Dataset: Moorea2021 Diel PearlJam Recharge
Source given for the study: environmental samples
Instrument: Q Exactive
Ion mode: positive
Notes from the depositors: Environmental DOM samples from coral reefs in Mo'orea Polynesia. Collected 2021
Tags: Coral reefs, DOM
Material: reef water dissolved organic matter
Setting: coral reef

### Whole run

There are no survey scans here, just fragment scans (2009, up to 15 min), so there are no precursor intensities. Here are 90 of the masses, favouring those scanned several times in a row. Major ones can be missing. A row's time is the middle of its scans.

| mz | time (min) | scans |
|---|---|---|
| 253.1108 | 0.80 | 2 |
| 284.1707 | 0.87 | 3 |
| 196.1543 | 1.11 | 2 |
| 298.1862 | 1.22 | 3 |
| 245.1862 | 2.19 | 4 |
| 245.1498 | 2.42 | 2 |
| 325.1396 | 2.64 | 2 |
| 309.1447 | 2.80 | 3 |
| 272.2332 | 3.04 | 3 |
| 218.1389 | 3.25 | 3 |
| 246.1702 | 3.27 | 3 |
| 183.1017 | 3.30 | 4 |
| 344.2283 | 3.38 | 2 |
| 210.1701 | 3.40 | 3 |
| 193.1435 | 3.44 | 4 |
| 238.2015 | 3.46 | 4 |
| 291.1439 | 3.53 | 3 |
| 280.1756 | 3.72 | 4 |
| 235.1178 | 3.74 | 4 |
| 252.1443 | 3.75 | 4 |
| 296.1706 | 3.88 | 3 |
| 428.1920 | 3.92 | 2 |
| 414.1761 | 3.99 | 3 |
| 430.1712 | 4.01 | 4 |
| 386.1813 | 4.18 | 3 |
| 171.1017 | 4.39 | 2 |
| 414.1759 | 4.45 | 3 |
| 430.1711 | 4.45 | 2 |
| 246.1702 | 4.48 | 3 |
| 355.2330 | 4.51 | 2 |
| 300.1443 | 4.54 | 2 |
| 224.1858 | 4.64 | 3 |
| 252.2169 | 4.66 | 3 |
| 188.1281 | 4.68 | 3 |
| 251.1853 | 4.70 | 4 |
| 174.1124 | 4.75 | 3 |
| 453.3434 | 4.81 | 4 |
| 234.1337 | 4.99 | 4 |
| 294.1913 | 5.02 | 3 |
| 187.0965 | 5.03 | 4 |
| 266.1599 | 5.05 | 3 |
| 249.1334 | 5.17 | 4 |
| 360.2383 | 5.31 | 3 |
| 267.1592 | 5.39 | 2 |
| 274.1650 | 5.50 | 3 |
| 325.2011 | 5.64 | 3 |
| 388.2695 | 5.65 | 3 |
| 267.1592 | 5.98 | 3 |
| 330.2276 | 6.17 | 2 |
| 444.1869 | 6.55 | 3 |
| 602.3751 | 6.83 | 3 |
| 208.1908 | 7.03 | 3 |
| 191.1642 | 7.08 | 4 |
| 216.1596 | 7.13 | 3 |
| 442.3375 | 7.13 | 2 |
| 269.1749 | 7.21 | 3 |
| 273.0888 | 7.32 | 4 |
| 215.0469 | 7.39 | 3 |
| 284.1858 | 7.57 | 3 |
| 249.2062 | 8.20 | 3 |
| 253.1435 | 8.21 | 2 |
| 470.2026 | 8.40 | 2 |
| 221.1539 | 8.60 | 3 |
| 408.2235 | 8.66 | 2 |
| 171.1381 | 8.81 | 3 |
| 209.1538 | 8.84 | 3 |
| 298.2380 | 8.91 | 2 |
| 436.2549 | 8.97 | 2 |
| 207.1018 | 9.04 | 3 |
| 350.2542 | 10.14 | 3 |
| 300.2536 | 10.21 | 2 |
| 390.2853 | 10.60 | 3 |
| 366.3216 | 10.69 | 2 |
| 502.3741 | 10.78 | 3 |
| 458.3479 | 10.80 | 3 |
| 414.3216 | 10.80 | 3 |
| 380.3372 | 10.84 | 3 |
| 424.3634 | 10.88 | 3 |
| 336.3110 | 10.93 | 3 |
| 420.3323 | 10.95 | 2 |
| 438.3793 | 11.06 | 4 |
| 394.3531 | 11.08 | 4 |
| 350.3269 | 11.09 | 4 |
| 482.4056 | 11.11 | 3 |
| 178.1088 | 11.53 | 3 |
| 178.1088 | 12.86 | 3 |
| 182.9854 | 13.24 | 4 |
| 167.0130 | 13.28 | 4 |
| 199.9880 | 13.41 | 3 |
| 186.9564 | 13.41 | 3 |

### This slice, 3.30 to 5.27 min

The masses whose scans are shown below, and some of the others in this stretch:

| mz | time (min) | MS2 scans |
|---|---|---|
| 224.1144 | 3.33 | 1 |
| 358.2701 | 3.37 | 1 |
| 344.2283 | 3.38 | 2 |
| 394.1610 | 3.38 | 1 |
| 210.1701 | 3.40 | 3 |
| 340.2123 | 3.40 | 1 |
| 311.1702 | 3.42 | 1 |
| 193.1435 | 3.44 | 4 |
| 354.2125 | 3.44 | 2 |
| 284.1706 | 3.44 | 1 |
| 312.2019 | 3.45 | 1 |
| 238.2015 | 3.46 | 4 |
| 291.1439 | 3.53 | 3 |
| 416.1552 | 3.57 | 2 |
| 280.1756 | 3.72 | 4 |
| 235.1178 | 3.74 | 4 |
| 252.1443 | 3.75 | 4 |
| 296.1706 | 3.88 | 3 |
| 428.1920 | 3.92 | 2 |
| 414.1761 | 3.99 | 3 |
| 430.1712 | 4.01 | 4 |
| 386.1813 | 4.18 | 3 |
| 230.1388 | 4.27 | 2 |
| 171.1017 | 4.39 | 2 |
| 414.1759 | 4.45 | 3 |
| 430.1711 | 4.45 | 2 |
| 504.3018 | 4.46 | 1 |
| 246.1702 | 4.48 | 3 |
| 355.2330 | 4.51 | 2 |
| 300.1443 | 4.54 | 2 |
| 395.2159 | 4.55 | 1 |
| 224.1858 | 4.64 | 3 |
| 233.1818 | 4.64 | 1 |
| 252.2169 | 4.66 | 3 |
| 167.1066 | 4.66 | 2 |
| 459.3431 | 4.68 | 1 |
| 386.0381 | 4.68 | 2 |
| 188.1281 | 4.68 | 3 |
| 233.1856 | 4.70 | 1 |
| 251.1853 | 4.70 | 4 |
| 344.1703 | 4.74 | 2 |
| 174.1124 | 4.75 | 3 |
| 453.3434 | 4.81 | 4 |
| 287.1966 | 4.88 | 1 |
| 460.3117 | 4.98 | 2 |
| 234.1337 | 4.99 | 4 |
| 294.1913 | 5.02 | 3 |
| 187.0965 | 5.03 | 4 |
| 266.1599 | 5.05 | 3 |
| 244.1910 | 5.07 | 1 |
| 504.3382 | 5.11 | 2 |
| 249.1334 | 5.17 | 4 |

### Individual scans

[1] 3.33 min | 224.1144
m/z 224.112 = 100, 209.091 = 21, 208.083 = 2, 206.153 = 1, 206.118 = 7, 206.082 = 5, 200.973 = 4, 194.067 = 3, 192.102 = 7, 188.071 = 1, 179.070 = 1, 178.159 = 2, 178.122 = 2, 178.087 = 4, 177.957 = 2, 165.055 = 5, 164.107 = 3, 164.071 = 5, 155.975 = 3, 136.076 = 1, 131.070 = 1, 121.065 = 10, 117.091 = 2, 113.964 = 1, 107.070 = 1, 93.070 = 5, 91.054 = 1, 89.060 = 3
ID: By mass alone: 164.107 C10H14NO+, 131.070 C6H11O3+, 117.091 C6H13O2+, 107.070 C4H11O3+, 93.070 C7H9+, 91.054 C7H7+, 89.060 C4H9O2+.

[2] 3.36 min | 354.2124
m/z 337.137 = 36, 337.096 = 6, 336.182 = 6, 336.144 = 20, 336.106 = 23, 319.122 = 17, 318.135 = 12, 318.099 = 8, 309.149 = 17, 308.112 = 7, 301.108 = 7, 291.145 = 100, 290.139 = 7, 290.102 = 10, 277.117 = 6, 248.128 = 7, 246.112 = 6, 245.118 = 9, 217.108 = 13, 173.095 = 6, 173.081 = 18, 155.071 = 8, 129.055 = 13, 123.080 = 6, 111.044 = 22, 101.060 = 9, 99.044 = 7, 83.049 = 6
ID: Ion C15H32NO8+, likely [M+NH4]+ of C15H28O8; structure open.
Fragment ions:
- 83.049 C5H7O+
- 99.044 C5H7O2+
- 101.060 C5H9O2+
- 111.044 C6H7O2+
- 123.080 C8H11O+
- 129.055 C6H9O3+
- 155.071 C8H11O3+
- 173.081 C8H13O4+
- 291.145 C13H23O7+

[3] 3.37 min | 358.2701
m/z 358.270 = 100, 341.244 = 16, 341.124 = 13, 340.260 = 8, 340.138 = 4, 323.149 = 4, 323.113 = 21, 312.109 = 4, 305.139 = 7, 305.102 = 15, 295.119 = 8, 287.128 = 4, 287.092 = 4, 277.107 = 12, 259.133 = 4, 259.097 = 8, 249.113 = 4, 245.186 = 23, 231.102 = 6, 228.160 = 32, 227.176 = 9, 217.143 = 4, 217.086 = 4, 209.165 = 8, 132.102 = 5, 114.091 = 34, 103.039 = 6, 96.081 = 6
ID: Tentatively 6-[6-(6-aminohexanoylamino)hexanoylamino]hexanoic acid, NCCCCCC(=O)NCCCCCC(=O)NCCCCCC(=O)O (C18H35N3O4, [M+H]+).
Fragment ions:
- 96.081 C6H10N+
- 103.039 C4H7O3+
- 114.091 C6H12NO+
- 132.102 C6H14NO2+
- 209.165 C12H21N2O+
- 217.143 C11H21O4+
- 227.176 C12H23N2O2+
- 228.160 C12H22NO3+
- 245.186 C12H25N2O3+
- 340.260 C18H34N3O3+
- 341.244 C18H33N2O4+
- 358.270 precursor
Chance of each structure for C18H35N3O4 [M+H]+:
- 6-[6-(6-aminohexanoylamino)hexanoylamino]hexanoic acid, NCCCCCC(=O)NCCCCCC(=O)NCCCCCC(=O)O, p=53%
- none of these, p=47%

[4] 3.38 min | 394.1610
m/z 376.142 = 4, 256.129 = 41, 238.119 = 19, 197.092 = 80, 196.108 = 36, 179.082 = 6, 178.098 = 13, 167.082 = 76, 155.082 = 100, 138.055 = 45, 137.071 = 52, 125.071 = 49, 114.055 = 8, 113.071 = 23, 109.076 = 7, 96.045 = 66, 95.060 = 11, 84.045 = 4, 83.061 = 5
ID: Tentative composition C18H24N3O7+.
Fragment ions:
- 83.061 C4H7N2+
- 84.045 C4H6NO+
- 95.060 C5H7N2+
- 96.045 C5H6NO+
- 109.076 C6H9N2+
- 113.071 C5H9N2O+
- 114.055 C5H8NO2+
- 125.071 C6H9N2O+
- 137.071 C7H9N2O+
- 138.055 C7H8NO2+
- 155.082 C7H11N2O2+
- 167.082 C8H11N2O2+
- 178.098 C9H12N3O+
- 179.082 C9H11N2O2+
- 196.108 C9H14N3O2+
- 197.092 C9H13N2O3+
- 238.119 C11H16N3O3+
- 256.129 C11H18N3O4+

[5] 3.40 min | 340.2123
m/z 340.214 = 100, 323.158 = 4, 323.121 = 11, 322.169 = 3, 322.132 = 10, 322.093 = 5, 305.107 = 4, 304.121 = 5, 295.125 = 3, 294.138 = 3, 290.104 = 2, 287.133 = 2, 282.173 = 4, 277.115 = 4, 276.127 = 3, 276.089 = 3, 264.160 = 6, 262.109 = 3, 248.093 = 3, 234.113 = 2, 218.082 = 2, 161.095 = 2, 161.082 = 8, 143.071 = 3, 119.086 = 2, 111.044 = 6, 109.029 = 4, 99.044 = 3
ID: By mass alone: 143.071 C7H11O3+, 119.086 C9H11+, 111.044 C6H7O2+, 109.029 C6H5O2+, 99.044 C5H7O2+.

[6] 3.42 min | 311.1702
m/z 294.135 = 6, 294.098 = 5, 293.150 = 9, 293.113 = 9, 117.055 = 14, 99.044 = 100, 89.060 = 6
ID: Ion C13H27O8+, likely [M+H]+ of C13H26O8; structure open.
Fragment ions:
- 89.060 C4H9O2+
- 99.044 C5H7O2+
- 117.055 C5H9O3+

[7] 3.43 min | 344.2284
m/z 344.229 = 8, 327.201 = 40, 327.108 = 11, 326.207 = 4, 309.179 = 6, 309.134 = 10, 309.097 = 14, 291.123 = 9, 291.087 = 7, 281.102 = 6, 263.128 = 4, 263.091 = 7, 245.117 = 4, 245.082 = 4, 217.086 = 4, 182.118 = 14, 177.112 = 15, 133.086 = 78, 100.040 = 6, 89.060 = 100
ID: [M+NH4]+ of C14H30O8; probably heptaethylene glycol, OCCOCCOCCOCCOCCOCCOCCO or a near isomer.
Fragment ions:
- 89.060 C4H9O2+
- 133.086 C6H13O3+
- 177.112 C8H17O4+
- 182.118 C10H16NO2+
- 327.201 C14H31O8+
- 344.229 precursor
Chance of each structure for C14H30O8 [M+NH4]+:
- heptaethylene glycol, OCCOCCOCCOCCOCCOCCOCCO, p=14%
- none of these, p=86%

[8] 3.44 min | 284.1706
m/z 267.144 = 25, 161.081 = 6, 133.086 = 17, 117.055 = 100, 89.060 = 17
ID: Tentatively COC(=O)COCCOCCOCCOCCO (C11H22O7, [M+NH4]+).
Fragment ions:
- 89.060 C4H9O2+
- 117.055 C5H9O3+
- 133.086 C6H13O3+
- 267.144 C11H23O7+
Chance of each structure for C11H22O7 [M+NH4]+:
- COC(=O)COCCOCCOCCOCCO, p=69%
- none of these, p=31%

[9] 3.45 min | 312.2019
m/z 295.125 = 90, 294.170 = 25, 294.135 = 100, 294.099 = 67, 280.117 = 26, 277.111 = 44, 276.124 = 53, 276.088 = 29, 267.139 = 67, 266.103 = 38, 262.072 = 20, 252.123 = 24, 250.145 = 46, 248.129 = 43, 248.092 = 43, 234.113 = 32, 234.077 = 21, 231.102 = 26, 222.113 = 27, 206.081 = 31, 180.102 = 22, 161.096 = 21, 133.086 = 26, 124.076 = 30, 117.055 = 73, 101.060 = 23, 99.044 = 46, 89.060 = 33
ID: Tentative composition C13H30NO7+. Much of the strong signal is not assigned to this ion.

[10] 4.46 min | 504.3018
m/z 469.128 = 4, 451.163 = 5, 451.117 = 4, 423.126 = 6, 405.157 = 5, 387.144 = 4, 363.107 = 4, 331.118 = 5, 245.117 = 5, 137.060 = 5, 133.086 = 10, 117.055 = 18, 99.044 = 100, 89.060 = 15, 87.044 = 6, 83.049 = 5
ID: Ion C21H46NO12+, likely [M+NH4]+ of C21H42O12; structure open. A better scan would help confirm this.
Fragment ions:
- 83.049 C5H7O+
- 87.044 C4H7O2+
- 89.060 C4H9O2+
- 99.044 C5H7O2+
- 117.055 C5H9O3+
- 133.086 C6H13O3+
- 137.060 C8H9O2+
- 245.117 C15H17O3+
Chance of each structure for C21H42O12 [M+NH4]+:
- O=C(O)CCOCCOCCOCCOCCOCCOCCOCCOCCOCCO, p=21%
- O=C(CCOCCOCCOCCOCCOCCOCCOCCOCCO)OCCO (in silico), p=6%
- none of these, p=73%

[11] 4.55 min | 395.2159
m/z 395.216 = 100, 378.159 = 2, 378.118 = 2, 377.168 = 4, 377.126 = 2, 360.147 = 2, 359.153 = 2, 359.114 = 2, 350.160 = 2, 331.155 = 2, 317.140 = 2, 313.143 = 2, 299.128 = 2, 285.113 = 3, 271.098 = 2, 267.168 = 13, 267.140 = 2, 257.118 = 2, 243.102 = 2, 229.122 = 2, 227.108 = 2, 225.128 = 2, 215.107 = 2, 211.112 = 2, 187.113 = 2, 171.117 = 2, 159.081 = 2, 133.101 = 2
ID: Tentatively O=C(O)CCCCC(=O)NCCCCCCNC(=O)CCCCC(=O)O or a related isomer (C18H32N2O6, [M+Na]+). This ion alone may not settle the call.
Fragment ions:
- 133.101 C10H13+
- 159.081 C11H11O+
- 171.117 C13H15+
- 187.113 C13H15O+
- 211.112 C15H15O+
- 215.107 C14H15O2+
- 225.128 C16H17O+
- 227.108 C15H15O2+
- 229.122 C15H17O2+
- 243.102 C15H15O3+
- 257.118 C16H17O3+
- 267.168 C12H24N2NaO3+
- 395.216 precursor

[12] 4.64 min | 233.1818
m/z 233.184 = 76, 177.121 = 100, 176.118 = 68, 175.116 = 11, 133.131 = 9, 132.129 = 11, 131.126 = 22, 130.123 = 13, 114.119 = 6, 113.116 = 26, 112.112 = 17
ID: Unknown.

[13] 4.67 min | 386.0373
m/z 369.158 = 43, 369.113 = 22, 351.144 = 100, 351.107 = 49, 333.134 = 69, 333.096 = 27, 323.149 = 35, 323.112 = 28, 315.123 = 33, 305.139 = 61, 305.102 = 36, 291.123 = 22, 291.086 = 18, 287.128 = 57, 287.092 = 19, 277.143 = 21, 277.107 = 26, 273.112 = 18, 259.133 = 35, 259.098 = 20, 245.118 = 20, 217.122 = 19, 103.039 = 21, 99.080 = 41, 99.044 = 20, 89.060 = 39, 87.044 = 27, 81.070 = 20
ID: By mass alone: 103.039 C4H7O3+, 99.080 C6H11O+, 99.044 C5H7O2+, 89.060 C4H9O2+, 87.044 C4H7O2+, 81.070 C6H9+. Commonly read as 89.060 (polyethylene glycol unit), though other structures fit.

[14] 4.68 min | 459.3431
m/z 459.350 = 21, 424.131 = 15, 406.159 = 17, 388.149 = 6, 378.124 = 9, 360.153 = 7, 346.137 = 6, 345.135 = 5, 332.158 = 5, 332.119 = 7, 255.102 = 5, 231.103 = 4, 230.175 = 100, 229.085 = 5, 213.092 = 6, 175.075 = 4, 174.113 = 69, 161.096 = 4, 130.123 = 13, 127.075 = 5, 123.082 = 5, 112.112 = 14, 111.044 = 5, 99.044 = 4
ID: Likely Icaridin, CCC(C)OC(=O)N1CCCCC1CCO (C12H23NO3, [2M+H]+). This ion alone may not settle the call.
Fragment ions:
- 99.044 C5H7O2+
- 111.044 C6H7O2+
- 112.112 C7H14N+
- 127.075 C7H11O2+
- 130.123 C7H16NO+ (*N1CCCCC1CCO)
- 161.096 C11H13O+
- 174.113 C8H16NO3+ (*OC(=O)N1CCCCC1CCO)
- 175.075 C11H11O2+
- 213.092 C14H13O2+
- 229.085 C14H13O3+
- 230.175 C12H24NO3+
- 231.103 C14H15O3+

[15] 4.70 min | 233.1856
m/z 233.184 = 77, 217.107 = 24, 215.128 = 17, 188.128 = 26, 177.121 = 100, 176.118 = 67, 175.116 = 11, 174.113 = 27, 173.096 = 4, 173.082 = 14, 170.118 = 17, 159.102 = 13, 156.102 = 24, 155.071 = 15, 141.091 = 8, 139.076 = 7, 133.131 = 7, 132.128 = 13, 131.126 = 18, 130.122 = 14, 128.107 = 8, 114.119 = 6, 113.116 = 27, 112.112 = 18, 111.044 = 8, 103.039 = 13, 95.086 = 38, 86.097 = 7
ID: Mass differences fit C2H7N to 188.128, C3H9N to 174.113. By mass alone: 174.113 C8H16NO3+, 159.102 C8H15O3+, 128.107 C7H14NO+, 112.112 C7H14N+, 103.039 C4H7O3+, 86.097 C5H12N+.

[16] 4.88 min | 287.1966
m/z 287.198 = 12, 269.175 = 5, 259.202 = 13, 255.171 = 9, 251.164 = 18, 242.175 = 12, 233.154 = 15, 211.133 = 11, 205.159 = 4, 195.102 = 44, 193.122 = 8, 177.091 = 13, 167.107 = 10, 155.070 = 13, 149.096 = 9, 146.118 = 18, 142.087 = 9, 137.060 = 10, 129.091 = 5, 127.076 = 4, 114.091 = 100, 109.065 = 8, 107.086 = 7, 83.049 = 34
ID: Tentative composition C14H27N2O4+.
Fragment ions:
- 83.049 C5H7O+
- 107.086 C8H11+
- 109.065 C7H9O+
- 114.091 C6H12NO+
- 127.076 C7H11O2+
- 129.091 C7H13O2+
- 137.060 C8H9O2+
- 142.087 C7H12NO2+
- 146.118 C7H16NO2+
- 149.096 C10H13O+
- 155.070 C8H11O3+
- 167.107 C10H15O2+
- 177.091 C11H13O2+
- 193.122 C12H17O2+
- 195.102 C11H15O3+
- 211.133 C12H19O3+
- 242.175 C13H24NO3+
- 255.171 C13H23N2O3+
- 259.202 C13H27N2O3+
- 287.198 precursor

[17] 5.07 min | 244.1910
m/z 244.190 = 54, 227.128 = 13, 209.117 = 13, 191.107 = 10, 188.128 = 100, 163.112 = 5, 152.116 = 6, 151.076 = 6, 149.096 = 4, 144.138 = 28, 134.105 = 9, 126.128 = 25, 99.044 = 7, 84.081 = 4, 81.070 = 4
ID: Ion C13H26NO3+, likely [M+H]+ of C13H25NO3; structure open.
Fragment ions:
- 81.070 C6H9+
- 84.081 C5H10N+
- 99.044 C5H7O2+
- 126.128 C8H16N+
- 144.138 C8H18NO+
- 149.096 C10H13O+
- 163.112 C11H15O+
- 188.128 C9H18NO3+
- 244.190 precursor

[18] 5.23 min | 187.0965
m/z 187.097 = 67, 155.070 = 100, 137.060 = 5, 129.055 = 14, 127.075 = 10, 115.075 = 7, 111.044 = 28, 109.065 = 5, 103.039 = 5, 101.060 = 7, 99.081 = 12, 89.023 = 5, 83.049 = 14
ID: Ion formula C9H15O4+; adduct and structure open.
Fragment ions:
- 83.049 C5H7O+
- 89.023 C3H5O3+
- 99.081 C6H11O+
- 101.060 C5H9O2+
- 103.039 C4H7O3+
- 109.065 C7H9O+
- 111.044 C6H7O2+
- 115.075 C6H11O2+
- 127.075 C7H11O2+
- 129.055 C6H9O3+
- 137.060 C8H9O2+
- 155.070 C8H11O3+
- 187.097 precursor

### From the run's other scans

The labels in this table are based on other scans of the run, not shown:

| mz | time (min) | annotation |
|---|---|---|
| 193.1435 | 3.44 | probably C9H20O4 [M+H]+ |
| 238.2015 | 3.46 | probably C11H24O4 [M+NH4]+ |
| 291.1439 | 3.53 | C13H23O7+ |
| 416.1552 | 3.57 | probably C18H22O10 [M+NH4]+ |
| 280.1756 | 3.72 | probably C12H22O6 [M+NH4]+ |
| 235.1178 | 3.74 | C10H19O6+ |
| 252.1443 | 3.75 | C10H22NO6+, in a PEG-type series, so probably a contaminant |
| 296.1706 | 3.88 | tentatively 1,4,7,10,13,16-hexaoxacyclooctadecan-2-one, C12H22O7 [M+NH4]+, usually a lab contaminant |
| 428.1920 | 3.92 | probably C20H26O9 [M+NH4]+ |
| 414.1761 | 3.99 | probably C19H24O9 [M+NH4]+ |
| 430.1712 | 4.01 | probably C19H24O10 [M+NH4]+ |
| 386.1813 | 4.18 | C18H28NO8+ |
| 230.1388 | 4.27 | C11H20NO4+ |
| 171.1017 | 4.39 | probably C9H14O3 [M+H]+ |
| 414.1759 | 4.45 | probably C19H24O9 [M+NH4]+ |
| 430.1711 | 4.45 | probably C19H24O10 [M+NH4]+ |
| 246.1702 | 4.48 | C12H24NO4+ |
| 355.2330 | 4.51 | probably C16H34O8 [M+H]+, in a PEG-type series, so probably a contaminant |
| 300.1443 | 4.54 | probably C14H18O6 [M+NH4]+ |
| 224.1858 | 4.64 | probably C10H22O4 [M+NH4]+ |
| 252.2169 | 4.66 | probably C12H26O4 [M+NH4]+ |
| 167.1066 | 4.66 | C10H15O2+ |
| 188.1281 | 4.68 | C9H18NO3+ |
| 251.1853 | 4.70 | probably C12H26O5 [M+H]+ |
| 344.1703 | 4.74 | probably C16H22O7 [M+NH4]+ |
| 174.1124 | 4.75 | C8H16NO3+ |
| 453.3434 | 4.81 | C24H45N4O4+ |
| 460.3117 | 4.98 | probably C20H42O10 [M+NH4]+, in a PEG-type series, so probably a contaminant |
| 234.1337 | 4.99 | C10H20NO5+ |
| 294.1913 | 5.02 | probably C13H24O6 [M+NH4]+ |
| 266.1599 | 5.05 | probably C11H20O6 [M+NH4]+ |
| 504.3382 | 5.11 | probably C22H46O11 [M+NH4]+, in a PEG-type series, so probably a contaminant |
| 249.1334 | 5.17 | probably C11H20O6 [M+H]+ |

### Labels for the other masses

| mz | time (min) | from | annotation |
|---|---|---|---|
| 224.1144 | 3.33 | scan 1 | unlabelled |
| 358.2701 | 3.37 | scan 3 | tentatively 6-[6-(6-aminohexanoylamino)hexanoylamino]hexanoic acid, C18H35N3O4 [M+H]+, usually a lab contaminant |
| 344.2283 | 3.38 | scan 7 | likely heptaethylene glycol or an isomer, C14H30O8 [M+NH4]+, usually a lab contaminant |
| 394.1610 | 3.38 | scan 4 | tentatively C18H24N3O7+ |
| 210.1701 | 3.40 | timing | probably [M+NH4]+ of the molecule that gives 193.1435 (C9H20O4) |
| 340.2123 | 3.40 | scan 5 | unlabelled |
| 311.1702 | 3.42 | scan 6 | probably C13H26O8 [M+H]+ |
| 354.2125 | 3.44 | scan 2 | probably C15H28O8 [M+NH4]+ |
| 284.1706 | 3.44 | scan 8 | tentatively COC(=O)COCCOCCOCCOCCO, C11H22O7 [M+NH4]+, usually a lab contaminant |
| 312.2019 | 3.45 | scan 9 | tentatively C13H30NO7+ (the spectrum may be mixed) |
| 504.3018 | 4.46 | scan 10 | probably C21H42O12 [M+NH4]+, in a PEG-type series, so probably a contaminant |
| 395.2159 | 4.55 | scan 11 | tentatively O=C(O)CCCCC(=O)NCCCCCCNC(=O)CCCCC(=O)O or an isomer, C18H32N2O6 [M+Na]+, usually a lab contaminant |
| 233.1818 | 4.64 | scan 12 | unlabelled |
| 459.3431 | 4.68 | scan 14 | likely Icaridin, C12H23NO3 [2M+H]+ |
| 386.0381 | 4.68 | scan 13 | unlabelled |
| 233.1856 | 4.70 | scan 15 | unlabelled |
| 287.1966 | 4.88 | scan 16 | tentatively C14H27N2O4+ |
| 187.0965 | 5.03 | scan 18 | C9H15O4+ |
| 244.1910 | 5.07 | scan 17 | probably C13H25NO3 [M+H]+ |

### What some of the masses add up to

- At 3.44 min, 2 masses probably come from one molecule, C9H20O4: 193.1435 [M+H]+ and 210.1701 [M+NH4]+.